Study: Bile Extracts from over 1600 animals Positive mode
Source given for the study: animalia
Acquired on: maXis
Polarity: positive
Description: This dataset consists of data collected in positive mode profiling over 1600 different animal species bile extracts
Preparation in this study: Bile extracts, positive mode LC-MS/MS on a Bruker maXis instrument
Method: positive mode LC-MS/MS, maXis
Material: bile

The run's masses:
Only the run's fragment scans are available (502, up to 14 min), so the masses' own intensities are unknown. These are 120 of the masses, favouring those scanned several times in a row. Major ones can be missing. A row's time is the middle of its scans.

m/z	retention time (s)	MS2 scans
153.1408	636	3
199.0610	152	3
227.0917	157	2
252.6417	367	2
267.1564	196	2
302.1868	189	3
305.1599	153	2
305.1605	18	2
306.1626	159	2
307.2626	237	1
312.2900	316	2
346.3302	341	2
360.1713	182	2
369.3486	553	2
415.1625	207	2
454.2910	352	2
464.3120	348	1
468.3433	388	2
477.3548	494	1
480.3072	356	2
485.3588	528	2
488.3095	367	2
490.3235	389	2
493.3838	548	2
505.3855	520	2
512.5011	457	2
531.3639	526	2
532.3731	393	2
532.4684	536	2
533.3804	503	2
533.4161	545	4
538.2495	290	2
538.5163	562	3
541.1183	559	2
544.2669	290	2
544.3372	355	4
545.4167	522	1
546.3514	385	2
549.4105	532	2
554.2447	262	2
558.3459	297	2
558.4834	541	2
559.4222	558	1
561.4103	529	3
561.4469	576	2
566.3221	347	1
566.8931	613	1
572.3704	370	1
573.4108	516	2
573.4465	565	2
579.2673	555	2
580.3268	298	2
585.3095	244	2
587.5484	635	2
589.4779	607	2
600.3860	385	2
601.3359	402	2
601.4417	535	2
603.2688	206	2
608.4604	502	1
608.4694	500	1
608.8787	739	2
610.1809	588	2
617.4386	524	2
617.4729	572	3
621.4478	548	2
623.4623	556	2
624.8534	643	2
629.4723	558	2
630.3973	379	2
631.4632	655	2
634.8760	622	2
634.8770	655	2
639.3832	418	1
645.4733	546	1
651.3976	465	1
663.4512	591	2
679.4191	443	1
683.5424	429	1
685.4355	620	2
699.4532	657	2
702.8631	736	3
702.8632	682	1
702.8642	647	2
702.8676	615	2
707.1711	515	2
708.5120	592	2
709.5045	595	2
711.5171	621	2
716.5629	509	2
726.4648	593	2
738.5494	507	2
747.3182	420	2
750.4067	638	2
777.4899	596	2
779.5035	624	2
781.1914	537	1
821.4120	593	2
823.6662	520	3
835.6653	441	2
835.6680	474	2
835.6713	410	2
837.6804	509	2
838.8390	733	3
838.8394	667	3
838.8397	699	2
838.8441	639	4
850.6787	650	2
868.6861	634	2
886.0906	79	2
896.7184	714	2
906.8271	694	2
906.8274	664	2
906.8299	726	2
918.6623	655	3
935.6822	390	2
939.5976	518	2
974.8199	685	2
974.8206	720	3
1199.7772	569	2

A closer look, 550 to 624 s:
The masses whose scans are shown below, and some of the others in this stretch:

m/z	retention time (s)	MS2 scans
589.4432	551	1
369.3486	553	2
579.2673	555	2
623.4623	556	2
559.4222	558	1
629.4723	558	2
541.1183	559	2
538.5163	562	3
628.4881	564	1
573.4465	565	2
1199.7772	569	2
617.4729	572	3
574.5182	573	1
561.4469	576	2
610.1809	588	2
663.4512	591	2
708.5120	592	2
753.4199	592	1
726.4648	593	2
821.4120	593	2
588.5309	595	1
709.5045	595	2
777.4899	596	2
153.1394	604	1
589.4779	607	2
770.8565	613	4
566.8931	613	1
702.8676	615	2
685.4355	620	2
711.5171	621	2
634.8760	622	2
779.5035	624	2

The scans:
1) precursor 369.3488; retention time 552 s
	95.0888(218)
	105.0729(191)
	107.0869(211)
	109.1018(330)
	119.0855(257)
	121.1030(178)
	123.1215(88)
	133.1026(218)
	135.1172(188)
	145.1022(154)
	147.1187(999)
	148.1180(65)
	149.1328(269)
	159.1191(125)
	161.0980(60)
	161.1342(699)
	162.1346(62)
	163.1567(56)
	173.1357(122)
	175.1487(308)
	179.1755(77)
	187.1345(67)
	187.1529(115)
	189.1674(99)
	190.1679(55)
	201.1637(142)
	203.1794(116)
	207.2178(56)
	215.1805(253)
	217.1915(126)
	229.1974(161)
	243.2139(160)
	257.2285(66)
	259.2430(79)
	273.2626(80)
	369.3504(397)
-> The ion is C27H45+. A better scan would help confirm this. Some main peaks are unassigned, so the spectrum may be mixed.

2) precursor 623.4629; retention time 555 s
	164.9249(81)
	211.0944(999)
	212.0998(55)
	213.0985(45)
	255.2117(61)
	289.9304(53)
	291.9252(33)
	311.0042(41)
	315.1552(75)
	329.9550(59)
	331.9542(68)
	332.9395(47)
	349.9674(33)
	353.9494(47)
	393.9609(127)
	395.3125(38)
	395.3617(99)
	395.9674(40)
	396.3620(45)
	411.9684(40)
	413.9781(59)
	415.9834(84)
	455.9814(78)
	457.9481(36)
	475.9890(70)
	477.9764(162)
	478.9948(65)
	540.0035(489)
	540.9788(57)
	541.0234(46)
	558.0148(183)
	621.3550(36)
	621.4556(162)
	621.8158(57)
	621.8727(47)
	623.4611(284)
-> Best ion formula, uncertain: C38H64NaO5+. This ion alone may not settle the call.

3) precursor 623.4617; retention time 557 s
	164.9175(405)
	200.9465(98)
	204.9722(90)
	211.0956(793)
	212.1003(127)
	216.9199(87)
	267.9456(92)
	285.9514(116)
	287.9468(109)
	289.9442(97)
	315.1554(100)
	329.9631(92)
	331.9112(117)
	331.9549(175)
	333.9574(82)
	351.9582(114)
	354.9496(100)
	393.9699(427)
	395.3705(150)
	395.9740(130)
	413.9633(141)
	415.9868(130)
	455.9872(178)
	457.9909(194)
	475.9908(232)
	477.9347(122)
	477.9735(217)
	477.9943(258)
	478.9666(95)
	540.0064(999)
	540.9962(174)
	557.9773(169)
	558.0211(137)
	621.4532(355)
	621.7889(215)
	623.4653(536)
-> Best ion formula, uncertain: C38H64NaO5+. This ion alone may not settle the call.

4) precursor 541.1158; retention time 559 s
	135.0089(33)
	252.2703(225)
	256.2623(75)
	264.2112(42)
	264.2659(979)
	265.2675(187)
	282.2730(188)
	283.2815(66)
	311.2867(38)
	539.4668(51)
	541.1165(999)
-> Reads as siloxane background ion. A better scan would help confirm this. Estimated probability 0.93.

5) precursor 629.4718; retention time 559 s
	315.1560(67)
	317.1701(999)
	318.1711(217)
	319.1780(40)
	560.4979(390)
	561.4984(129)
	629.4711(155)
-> Best ion formula, uncertain: C37H66NaO6+. A better scan would help confirm this. Estimated probability 0.72.
Peak assignments:
  317.1701 C17H26NaO4+
  629.4711 C37H66NaO6+ precursor

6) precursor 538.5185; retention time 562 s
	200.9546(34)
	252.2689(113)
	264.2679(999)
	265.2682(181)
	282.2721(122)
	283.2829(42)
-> Likely the lipid Cer 34:1;O2 (C34H67NO3, [M+H]+). Estimated probability 0.77.
Peak assignments:
  252.2689 C17H34N+
  264.2679 C18H34N+

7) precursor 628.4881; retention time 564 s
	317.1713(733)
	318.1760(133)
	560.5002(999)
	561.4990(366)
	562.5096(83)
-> Best ion formula, uncertain: C37H67NNaO5+. This ion alone may not settle the call. Estimated probability 0.61.

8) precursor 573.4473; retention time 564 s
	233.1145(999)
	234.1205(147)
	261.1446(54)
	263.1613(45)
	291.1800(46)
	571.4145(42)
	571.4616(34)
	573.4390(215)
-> Best ion formula, uncertain: C34H62NaO5+. This ion alone may not settle the call. Estimated probability 0.66.
Peak assignments:
  261.1446 C14H22NaO3+

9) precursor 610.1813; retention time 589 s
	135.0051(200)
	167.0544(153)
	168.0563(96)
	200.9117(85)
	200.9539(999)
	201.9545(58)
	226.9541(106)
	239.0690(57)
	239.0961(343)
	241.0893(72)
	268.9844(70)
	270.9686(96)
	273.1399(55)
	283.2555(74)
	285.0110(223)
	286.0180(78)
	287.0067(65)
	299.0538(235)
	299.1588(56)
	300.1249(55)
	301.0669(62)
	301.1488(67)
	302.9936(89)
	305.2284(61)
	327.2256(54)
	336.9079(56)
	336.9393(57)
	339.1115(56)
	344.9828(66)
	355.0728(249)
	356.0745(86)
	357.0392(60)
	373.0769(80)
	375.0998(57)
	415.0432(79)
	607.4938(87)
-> Reads as siloxane background ion. A better scan would help confirm this. Estimated probability 0.93.

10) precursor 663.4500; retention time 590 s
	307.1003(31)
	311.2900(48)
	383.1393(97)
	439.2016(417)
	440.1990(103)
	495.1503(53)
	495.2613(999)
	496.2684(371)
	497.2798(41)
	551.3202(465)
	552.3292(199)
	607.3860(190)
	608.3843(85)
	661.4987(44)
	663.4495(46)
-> [M+H]+ of C42H63O4P, probably Tris(2,4-di-tert-butylphenyl)phosphate, CC(C)(C)c1ccc(OP(=O)(Oc2ccc(C(C)(C)C)cc2C(C)(C)C)Oc2ccc(C(C)(C)C)cc2C(C)(C)C)c(C(C)(C)C)c1. Estimated probability 0.83. Class: Organic phosphoric acids and derivatives.
Peak assignments:
  383.1393 C22H24O4P+
  439.2016 C26H32O4P+
  495.2613 C30H40O4P+ (C12H24 lost)
  497.2798 C30H42O4P+ (C12H22 lost)
  607.3860 C38H56O4P+ (C4H8 lost)
  663.4495 C42H64O4P+ precursor
Structure candidates for C42H63O4P [M+H]+, most likely first:
  Tris(2,4-di-tert-butylphenyl)phosphate, CC(C)(C)c1ccc(OP(=O)(Oc2ccc(C(C)(C)C)cc2C(C)(C)C)Oc2ccc(C(C)(C)C)cc2C(C)(C)C)c(C(C)(C)C)c1: 0.83
  something else: 0.17

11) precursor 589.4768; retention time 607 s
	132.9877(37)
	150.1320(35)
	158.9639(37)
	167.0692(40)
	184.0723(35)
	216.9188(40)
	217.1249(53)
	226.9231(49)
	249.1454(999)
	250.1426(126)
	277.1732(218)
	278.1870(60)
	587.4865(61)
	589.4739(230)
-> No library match. Tentative formulas, best first: C32H65N2O7+ 0.15.

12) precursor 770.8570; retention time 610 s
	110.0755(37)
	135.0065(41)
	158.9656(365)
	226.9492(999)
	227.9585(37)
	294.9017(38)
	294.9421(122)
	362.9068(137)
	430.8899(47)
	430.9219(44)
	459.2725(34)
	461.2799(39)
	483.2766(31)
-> Probably not a sample metabolite as such: salt cluster ion, C11H7O18F6Na10+. Estimated probability 0.90.

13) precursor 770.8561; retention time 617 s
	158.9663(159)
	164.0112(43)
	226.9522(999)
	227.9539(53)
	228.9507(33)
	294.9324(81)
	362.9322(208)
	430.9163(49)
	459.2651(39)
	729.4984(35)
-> Reads as salt cluster ion. Estimated probability 0.90.

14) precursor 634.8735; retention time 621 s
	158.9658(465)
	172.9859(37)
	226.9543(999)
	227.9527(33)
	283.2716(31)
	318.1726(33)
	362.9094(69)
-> Reads as salt cluster ion. Estimated probability 0.80.

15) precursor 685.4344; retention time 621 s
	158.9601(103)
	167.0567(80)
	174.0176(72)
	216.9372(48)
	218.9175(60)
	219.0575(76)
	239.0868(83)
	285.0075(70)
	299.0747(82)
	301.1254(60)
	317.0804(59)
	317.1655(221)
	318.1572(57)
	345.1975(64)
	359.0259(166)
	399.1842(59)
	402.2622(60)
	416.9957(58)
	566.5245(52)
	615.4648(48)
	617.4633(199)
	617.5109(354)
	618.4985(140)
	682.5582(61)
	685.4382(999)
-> Reads as siloxane background ion. A better scan would help confirm this. Estimated probability 0.93.

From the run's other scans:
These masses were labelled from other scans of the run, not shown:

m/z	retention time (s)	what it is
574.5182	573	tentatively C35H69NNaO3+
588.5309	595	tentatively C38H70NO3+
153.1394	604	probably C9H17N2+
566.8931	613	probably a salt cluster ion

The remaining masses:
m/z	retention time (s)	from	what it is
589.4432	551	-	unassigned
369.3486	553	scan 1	probably C27H45+ (the spectrum may be mixed)
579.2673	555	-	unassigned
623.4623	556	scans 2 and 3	tentatively C38H64NaO5+
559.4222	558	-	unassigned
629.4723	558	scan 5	tentatively C37H66NaO6+
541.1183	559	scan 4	probably a siloxane background ion
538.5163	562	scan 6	likely Cer 34:1;O2, C34H67NO3 [M+H]+
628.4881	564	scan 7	tentatively C37H67NNaO5+
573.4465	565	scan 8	tentatively C34H62NaO5+
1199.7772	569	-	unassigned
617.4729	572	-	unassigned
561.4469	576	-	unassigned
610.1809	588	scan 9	probably a siloxane background ion
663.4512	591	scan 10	likely Tris(2,4-di-tert-butylphenyl)phosphate, C42H63O4P [M+H]+, usually a lab contaminant
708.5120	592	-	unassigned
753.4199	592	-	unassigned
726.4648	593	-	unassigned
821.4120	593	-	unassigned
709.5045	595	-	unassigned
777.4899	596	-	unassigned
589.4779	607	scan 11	unassigned
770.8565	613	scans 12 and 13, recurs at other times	probably a salt cluster ion (perhaps background, or a peak's tail)
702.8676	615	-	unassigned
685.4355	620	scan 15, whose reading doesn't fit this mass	unassigned
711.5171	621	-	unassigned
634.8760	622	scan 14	probably a salt cluster ion
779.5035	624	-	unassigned